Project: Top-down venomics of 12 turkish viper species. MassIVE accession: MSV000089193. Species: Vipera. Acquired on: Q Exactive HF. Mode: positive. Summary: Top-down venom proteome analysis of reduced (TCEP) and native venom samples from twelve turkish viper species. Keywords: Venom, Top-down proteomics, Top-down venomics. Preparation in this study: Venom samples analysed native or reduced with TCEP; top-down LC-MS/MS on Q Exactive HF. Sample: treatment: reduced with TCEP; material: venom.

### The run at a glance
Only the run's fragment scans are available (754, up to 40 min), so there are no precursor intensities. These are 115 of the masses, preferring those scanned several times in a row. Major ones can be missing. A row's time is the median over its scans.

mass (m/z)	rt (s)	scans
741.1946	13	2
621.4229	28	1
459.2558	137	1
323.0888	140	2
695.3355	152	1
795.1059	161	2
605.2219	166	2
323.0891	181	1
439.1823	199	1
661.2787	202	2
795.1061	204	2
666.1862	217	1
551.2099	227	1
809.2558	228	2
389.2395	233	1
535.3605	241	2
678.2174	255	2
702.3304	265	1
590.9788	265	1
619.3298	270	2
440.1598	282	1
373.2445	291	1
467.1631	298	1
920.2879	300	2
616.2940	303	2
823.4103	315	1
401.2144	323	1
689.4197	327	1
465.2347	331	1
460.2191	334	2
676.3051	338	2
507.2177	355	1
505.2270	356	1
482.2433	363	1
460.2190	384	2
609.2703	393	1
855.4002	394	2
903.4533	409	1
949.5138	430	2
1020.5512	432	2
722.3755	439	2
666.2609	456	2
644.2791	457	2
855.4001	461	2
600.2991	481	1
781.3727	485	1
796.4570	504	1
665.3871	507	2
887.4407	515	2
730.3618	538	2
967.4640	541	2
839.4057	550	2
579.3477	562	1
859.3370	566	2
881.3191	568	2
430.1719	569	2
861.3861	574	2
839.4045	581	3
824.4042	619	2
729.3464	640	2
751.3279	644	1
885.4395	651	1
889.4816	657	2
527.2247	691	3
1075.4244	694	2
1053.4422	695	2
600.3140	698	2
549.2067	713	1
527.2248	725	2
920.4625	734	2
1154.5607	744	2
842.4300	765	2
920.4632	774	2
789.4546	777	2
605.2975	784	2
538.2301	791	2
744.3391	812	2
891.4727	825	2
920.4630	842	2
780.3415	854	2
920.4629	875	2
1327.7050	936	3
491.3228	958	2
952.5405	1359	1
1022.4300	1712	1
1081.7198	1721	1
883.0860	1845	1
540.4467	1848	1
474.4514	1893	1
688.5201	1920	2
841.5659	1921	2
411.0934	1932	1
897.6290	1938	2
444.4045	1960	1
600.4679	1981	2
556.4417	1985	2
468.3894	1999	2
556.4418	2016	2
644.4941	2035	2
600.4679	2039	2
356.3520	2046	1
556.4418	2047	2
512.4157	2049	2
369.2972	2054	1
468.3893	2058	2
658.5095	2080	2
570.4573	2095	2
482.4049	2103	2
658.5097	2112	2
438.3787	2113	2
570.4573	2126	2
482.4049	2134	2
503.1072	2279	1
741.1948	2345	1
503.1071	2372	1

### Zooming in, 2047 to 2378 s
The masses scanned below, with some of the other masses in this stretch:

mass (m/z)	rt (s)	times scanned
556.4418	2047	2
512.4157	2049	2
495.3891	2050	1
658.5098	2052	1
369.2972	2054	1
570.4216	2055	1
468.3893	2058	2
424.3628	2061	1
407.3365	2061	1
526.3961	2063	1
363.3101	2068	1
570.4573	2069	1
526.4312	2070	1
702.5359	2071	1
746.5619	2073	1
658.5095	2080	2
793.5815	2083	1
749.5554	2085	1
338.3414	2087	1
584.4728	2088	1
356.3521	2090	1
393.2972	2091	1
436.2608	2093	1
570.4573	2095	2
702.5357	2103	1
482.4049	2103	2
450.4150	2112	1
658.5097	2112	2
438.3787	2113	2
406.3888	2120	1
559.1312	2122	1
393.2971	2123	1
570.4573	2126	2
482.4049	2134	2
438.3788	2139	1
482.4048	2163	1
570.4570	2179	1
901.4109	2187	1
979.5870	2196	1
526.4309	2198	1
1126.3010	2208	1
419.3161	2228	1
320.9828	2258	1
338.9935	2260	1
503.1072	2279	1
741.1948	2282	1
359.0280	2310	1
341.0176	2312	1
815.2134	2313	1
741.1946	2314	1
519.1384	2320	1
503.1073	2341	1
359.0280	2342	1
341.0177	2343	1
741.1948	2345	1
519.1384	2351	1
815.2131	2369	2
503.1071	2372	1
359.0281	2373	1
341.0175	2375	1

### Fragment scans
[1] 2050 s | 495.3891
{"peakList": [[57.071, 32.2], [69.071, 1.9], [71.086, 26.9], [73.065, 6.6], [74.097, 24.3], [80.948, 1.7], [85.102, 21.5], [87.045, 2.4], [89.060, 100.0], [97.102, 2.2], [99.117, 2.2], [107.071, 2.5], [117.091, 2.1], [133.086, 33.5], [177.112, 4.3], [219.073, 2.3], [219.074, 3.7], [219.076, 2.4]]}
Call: Composition C26H55O8+; not identified further. Estimated probability 0.94. Class: Organooxygen compounds.
Assigned peaks:
57.071: C4H9+
71.086: C5H11+
73.065: C4H9O+
85.102: C6H13+
89.060: C4H9O2+
133.086: C6H13O3+
177.112: C8H17O4+

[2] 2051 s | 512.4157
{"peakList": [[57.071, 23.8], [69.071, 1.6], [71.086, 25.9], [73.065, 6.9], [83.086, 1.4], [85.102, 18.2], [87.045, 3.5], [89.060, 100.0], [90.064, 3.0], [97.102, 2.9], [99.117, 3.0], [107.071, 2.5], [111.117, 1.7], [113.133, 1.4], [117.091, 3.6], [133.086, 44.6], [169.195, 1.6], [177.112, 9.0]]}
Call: [M+NH4]+ of C26H54O8; a weak lead is Dodecylheptaglycol, CCCCCCCCCCCCOCCOCCOCCOCCOCCOCCOCCO or something close to it. Estimated probability 0.54. Class: Organooxygen compounds.
Assigned peaks:
57.071: C4H9+
71.086: C5H11+
73.065: C4H9O+
85.102: C6H13+
89.060: C4H9O2+
133.086: C6H13O3+
177.112: C8H17O4+

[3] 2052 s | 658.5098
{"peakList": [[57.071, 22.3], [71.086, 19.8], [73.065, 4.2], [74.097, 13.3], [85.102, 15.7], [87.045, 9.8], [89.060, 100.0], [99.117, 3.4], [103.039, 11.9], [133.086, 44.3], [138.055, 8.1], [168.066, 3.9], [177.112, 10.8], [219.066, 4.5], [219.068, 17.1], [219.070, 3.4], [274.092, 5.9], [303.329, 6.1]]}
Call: [M+NH4]+ of C33H68O11; a weak lead is C13-Alcohol-10-ethoxylate, CCCCCCCCCCCCCOCCOCCOCCOCCOCCOCCOCCOCCOCCOCCO or something close to it. Estimated probability 0.52. Class: Organooxygen compounds.
Candidates for C33H68O11 [M+NH4]+, with the chance of each:
C13-Alcohol-10-ethoxylate, CCCCCCCCCCCCCOCCOCCOCCOCCOCCOCCOCCOCCOCCOCCO: 0.20
CC(C)CCCCCCCCCCOCCOCCOCCOCCOCCOCCOCCOCCOCCOCCO: 0.04
other: 0.76
Assigned peaks:
57.071: C4H9+
71.086: C5H11+
73.065: C4H9O+
85.102: C6H13+
87.045: C4H7O2+
89.060: C4H9O2+
103.039: C4H7O3+
133.086: C6H13O3+
177.112: C8H17O4+
219.066: C12H11O4+

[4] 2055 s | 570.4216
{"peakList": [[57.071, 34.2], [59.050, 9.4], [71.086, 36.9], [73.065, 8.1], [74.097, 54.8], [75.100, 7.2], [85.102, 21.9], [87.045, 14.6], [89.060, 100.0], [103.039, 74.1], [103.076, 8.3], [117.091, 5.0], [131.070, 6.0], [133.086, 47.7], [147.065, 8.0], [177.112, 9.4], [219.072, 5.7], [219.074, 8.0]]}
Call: Composition C28H60NO10+; not identified further. Estimated probability 1.00. Class: Carboxylic acids and derivatives.
Assigned peaks:
57.071: C4H9+
59.050: C3H7O+
71.086: C5H11+
73.065: C4H9O+
85.102: C6H13+
87.045: C4H7O2+
89.060: C4H9O2+
103.039: C4H7O3+
103.076: C5H11O2+
117.091: C6H13O2+
131.070: C6H11O3+
133.086: C6H13O3+
147.065: C6H11O4+
177.112: C8H17O4+

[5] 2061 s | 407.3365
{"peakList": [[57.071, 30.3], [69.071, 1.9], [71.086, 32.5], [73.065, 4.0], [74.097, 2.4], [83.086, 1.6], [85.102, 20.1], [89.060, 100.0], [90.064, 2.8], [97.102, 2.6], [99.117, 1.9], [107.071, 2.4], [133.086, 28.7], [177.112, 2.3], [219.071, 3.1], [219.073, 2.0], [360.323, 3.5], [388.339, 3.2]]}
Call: Neutral formula C22H46O6 ([M+H]+); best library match Laureth-5, SMILES C(C)CCCCCCCCCCOCCOCCOCCOCCOCCO. The spectrum does not place double bonds or branches. Class: Organic oxygen compounds > Organooxygen compounds.
Assigned peaks:
57.071: C4H9+
69.071: C5H9+
71.086: C5H11+
73.065: C4H9O+
83.086: C6H11+
85.102: C6H13+
97.102: C7H13+
99.117: C7H15+

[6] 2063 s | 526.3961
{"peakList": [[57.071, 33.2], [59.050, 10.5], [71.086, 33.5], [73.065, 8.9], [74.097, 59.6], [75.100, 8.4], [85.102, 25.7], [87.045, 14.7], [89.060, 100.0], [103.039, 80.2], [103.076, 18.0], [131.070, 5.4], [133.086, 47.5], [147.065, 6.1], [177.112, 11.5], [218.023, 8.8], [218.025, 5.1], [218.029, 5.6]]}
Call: Composition C26H56NO9+; not identified further. Estimated probability 0.96. Class: Carboxylic acids and derivatives.
Assigned peaks:
57.071: C4H9+
59.050: C3H7O+
71.086: C5H11+
73.065: C4H9O+
85.102: C6H13+
87.045: C4H7O2+
89.060: C4H9O2+
103.039: C4H7O3+
103.076: C5H11O2+
131.070: C6H11O3+
133.086: C6H13O3+
147.065: C6H11O4+
177.112: C8H17O4+

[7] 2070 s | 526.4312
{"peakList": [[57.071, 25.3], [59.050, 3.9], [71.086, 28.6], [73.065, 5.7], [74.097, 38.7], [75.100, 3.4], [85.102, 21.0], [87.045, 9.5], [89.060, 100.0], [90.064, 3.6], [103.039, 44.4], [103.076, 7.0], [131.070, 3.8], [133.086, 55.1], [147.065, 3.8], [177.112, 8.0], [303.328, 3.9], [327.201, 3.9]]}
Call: Tentative composition C27H60NO8+. Estimated probability 0.62.
Assigned peaks:
57.071: C4H9+
71.086: C5H11+
73.065: C4H9O+
85.102: C6H13+
87.045: C4H7O2+
103.039: C4H7O3+
103.076: C5H11O2+

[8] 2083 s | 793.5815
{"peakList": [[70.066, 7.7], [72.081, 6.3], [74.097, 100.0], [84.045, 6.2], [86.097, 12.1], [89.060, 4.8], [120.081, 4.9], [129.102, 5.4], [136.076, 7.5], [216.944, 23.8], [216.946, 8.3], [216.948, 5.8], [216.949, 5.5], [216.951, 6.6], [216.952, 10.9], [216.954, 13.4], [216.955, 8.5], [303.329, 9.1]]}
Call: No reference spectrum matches. No formula scored well. Fragments with one fitting formula: 136.076 C8H10NO+.

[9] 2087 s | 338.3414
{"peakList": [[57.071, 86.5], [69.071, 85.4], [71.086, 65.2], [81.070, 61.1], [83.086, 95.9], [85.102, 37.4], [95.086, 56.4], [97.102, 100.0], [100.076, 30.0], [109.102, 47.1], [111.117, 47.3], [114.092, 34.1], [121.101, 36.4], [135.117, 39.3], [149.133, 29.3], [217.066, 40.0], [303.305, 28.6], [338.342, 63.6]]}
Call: A weak lead: FA 22:1 amide, C22H43NO, [M+H]+. Estimated probability 0.57.
Assigned peaks:
57.071: C4H9+
69.071: C5H9+
71.086: C5H11+
81.070: C6H9+
83.086: C6H11+
85.102: C6H13+
95.086: C7H11+
97.102: C7H13+
100.076: C5H10NO+
109.102: C8H13+
111.117: C8H15+
114.092: C6H12NO+
121.101: C9H13+
135.117: C10H15+
149.133: C11H17+
303.305: C22H39+
338.342: C22H44NO+ precursor

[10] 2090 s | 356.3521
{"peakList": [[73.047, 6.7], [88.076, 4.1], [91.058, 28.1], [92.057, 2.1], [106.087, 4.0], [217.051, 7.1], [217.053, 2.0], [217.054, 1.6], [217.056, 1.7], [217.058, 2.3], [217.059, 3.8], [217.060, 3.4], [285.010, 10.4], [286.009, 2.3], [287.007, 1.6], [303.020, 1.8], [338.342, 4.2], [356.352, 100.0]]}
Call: Tentative composition C22H46NO2+.

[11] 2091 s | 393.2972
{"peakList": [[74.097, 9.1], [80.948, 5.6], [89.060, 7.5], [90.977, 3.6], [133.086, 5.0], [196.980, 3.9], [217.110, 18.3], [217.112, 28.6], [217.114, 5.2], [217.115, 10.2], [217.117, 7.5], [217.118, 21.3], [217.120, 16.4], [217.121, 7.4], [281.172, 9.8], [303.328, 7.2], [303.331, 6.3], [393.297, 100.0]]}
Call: Composition C22H42NaO4+; not identified further. This scan alone may not settle the call.

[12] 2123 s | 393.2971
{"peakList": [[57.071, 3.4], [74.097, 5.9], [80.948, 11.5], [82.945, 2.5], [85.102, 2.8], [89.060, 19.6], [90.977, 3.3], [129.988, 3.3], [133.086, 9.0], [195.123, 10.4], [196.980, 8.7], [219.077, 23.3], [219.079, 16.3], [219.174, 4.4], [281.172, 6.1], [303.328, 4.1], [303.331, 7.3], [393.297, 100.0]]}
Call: Composition C22H42NaO4+; not identified further. This scan alone may not settle the call.

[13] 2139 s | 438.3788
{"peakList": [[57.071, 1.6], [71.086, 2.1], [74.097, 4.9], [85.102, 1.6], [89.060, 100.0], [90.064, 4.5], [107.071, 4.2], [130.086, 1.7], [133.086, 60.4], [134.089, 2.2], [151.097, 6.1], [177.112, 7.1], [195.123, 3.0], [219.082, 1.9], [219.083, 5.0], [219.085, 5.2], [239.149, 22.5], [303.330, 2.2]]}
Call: Likely formula C23H48O6 ([M+NH4]+, ion C23H52NO6+). Estimated probability 0.88. Class: Organooxygen compounds.
Candidates for C23H48O6 [M+NH4]+, with the chance of each:
2-[2-[2-[2-(2-tridecoxyethoxy)ethoxy]ethoxy]ethoxy]ethanol, CCCCCCCCCCCCCOCCOCCOCCOCCOCCO: 0.20
CCCCCCCCCCCC(C)OCCOCCOCCOCCOCCO (in silico): 0.11
other: 0.69
Assigned peaks:
107.071: C4H11O3+
151.097: C6H15O4+
239.149: C10H23O6+

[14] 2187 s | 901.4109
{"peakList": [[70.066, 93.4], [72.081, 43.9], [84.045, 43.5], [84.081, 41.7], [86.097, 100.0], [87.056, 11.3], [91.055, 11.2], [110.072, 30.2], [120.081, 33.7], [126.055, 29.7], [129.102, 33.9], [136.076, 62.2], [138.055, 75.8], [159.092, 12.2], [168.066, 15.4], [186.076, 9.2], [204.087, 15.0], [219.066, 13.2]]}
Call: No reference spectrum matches. No formula scored well. Fragments with one fitting formula: 168.066 C8H10NO3+, 159.092 C10H11N2+, 138.055 C7H8NO2+, 136.076 C8H10NO+, 126.055 C6H8NO2+, 120.081 C8H10N+, 110.072 C5H8N3+, 91.055 C7H7+, 87.056 C3H7N2O+, 86.097 C5H12N+. Possible markers: 136.076 (tyrosine immonium), 120.081 (phenylalanine immonium), 110.072 (histidine immonium).

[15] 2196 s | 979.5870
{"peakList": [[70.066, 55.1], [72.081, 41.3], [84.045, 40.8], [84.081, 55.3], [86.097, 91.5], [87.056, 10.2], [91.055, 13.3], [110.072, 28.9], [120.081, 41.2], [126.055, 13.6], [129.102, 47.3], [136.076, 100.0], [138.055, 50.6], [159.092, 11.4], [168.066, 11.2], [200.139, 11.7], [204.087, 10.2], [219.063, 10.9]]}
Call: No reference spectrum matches. No formula scored well. Fragments with one fitting formula: 168.066 C8H10NO3+, 159.092 C10H11N2+, 138.055 C7H8NO2+, 136.076 C8H10NO+, 126.055 C6H8NO2+, 120.081 C8H10N+, 110.072 C5H8N3+, 91.055 C7H7+. Possible markers: 136.076 (tyrosine immonium), 120.081 (phenylalanine immonium), 110.072 (histidine immonium).

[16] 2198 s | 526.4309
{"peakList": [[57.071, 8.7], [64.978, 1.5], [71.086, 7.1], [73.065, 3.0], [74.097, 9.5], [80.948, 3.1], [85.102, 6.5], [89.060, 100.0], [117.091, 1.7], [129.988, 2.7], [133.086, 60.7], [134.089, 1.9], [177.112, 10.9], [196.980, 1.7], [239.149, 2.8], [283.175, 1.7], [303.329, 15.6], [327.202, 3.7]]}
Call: Tentative composition C27H60NO8+. Estimated probability 0.62. Class: Organooxygen compounds.
Candidates for C27H56O8 [M+NH4]+, with the chance of each:
CCCCCCCCCCCCCOCCOCCOCCOCCOCCOCCOCCO: 0.12
CC(C)CCCCCCCCCCOCCOCCOCCOCCOCCOCCOCCO: 0.03
CCCCCCCCCCCC(C)OCCOCCOCCOCCOCCOCCOCCO (in silico): 0.03
other: 0.82
Assigned peaks:
57.071: C4H9+
71.086: C5H11+
85.102: C6H13+

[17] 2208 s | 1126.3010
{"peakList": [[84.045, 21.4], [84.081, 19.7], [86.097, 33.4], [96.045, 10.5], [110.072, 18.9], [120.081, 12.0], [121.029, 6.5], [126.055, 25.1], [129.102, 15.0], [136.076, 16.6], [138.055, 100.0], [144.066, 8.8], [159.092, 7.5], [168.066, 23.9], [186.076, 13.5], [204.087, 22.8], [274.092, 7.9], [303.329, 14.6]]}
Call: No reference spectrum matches. No formula scored well. Fragments with one fitting formula: 168.066 C8H10NO3+, 159.092 C10H11N2+, 144.066 C6H10NO3+, 138.055 C7H8NO2+, 136.076 C8H10NO+, 126.055 C6H8NO2+, 120.081 C8H10N+, 110.072 C5H8N3+, 96.045 C5H6NO+, 86.097 C5H12N+, 84.081 C5H10N+, 84.045 C4H6NO+. Possible markers: 136.076 (tyrosine immonium), 110.072 (histidine immonium), 86.097 (leucine or isoleucine immonium).

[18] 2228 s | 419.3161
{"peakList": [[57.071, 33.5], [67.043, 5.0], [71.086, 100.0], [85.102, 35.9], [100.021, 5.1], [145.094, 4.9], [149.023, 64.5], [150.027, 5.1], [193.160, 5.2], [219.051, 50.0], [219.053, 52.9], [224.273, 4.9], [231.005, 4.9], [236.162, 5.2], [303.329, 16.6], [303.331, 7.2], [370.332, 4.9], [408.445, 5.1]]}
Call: Likely formula C26H42O4 ([M+H]+, ion C26H43O4+). Estimated probability 0.84. Class: Benzene and substituted derivatives. This scan alone may not settle the call.
Candidates for C26H42O4 [M+H]+, with the chance of each:
Maxacalcitol, C=C1C(=CC=C2CCCC3(C)C2CCC3C(C)OCCC(C)(C)O)CC(O)CC1O: 0.23
Diisononyl phthalate, CC(C)CCCCCCOC(=O)c1ccccc1C(=O)OCCCCCCC(C)C: 0.09
bis(4,5-dimethylheptyl) benzene-1,2-dicarboxylate, CCC(C)C(C)CCCOC(=O)c1ccccc1C(=O)OCCCC(C)C(C)CC: 0.06
Octyl decyl phthalate, CCCCCCCCCCOC(=O)c1ccccc1C(=O)OCCCCCCCC: 0.06
bis(4,5,5-trimethylhexyl) benzene-1,2-dicarboxylate, CC(CCCOC(=O)c1ccccc1C(=O)OCCCC(C)C(C)(C)C)C(C)(C)C: 0.05
other: 0.51
Assigned peaks:
57.071: C4H9+
71.086: C5H11+
85.102: C6H13+
149.023: C8H5O3+

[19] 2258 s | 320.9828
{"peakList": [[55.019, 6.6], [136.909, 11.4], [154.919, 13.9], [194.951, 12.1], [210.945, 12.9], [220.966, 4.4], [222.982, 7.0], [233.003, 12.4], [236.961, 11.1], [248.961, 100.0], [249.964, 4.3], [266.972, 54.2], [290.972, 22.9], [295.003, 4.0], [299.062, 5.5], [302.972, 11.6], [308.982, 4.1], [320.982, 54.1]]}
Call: Reads as inorganic or metal-containing ion. Estimated probability 0.80.

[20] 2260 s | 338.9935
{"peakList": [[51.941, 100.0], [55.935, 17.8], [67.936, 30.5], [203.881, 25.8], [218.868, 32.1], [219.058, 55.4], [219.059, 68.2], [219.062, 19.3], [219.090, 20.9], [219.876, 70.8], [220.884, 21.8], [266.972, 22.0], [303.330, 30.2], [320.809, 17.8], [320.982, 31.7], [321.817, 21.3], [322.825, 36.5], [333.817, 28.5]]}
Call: Reads as inorganic or metal-containing ion. Estimated probability 0.65.

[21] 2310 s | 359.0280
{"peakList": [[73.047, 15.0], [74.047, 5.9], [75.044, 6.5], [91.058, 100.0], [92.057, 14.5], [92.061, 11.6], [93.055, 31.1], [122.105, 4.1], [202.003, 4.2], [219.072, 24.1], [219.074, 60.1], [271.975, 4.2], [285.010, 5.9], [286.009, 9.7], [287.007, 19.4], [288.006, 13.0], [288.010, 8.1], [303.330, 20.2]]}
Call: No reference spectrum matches. No formula scored well. Fragments with one fitting formula: 93.055 C3H9O3+, 75.044 C3H7O2+.

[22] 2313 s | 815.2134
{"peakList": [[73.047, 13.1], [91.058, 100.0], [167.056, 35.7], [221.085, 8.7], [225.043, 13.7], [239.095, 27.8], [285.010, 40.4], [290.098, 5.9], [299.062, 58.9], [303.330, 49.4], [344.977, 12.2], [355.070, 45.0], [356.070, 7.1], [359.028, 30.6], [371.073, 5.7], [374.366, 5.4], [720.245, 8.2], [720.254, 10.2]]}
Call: Reads as siloxane background ion. Estimated probability 0.95.

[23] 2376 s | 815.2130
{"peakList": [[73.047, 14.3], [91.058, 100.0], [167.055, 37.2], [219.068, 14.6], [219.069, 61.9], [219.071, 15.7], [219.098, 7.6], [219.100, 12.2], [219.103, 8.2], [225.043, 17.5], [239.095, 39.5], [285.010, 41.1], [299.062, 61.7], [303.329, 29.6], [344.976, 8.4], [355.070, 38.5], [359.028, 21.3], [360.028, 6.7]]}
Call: Reads as siloxane background ion. Estimated probability 0.95.

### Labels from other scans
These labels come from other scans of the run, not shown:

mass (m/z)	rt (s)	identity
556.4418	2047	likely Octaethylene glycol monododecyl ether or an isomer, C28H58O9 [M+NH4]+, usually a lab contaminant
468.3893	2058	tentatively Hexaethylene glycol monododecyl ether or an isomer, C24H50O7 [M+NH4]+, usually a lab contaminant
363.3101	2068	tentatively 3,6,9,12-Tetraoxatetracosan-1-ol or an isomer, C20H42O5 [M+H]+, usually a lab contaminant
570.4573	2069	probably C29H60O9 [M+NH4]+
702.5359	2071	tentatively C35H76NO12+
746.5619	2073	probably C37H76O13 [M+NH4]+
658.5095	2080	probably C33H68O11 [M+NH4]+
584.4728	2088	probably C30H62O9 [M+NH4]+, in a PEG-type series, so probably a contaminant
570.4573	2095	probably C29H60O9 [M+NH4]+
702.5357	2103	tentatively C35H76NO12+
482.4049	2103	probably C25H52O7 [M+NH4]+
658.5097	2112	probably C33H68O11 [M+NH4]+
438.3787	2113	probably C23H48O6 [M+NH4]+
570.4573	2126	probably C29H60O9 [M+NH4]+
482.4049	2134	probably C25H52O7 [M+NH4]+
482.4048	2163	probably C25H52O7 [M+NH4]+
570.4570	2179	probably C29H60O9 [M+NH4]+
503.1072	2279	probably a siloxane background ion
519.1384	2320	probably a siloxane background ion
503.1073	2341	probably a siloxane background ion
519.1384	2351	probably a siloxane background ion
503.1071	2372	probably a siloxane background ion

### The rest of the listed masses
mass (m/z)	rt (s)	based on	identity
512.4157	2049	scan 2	tentatively Dodecylheptaglycol or an isomer, C26H54O8 [M+NH4]+, usually a lab contaminant
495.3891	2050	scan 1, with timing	probably [M+H]+ of the molecule that gives 512.4157 (tentatively Dodecylheptaglycol or an isomer), usually a lab contaminant
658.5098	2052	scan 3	tentatively C13-Alcohol-10-ethoxylate or an isomer, C33H68O11 [M+NH4]+, usually a lab contaminant
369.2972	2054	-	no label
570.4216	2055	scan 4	C28H60NO10+
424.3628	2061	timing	probably [M+NH4]+ of the molecule that gives 407.3365 (putatively Laureth-5 or an isomer), usually a lab contaminant
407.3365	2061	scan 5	putatively Laureth-5 or an isomer, C22H46O6 [M+H]+, usually a lab contaminant
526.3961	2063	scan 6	C26H56NO9+
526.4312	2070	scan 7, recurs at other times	tentatively C27H60NO8+ (perhaps background, or a peak's tail)
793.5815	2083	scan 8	no label
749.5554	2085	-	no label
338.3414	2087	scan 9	tentatively FA 22:1 amide, C22H43NO [M+H]+, usually a lab contaminant
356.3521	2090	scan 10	tentatively C22H46NO2+
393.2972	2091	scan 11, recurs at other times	probably C22H42NaO4+ (perhaps background, or a peak's tail)
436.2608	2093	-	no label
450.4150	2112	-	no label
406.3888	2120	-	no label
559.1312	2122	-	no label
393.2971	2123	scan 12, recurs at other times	probably C22H42NaO4+ (perhaps background, or a peak's tail)
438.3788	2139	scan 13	probably C23H48O6 [M+NH4]+
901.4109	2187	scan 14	no label
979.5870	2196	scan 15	no label
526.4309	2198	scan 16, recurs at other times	tentatively C27H60NO8+ (perhaps background, or a peak's tail)
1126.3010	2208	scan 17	no label
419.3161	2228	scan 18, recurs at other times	probably C26H42O4 [M+H]+ (perhaps background, or a peak's tail)
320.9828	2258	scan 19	probably an inorganic or metal-containing ion
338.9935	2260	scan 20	probably an inorganic or metal-containing ion
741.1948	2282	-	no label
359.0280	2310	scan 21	no label
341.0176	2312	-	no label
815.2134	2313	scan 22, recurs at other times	probably a siloxane background ion (perhaps background, or a peak's tail)
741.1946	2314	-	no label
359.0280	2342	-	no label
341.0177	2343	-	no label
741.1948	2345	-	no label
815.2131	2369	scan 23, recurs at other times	probably a siloxane background ion (perhaps background, or a peak's tail)
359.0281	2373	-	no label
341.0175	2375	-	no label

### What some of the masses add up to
- At 2049 s, 2 masses probably come from one molecule, tentatively Dodecylheptaglycol or an isomer (C26H54O8), usually a lab contaminant: 512.4157 [M+NH4]+ and 495.3891 [M+H]+.
- At 2061 s, 2 masses probably come from one molecule, putatively Laureth-5 or an isomer (C22H46O6), usually a lab contaminant: 407.3365 [M+H]+ and 424.3628 [M+NH4]+.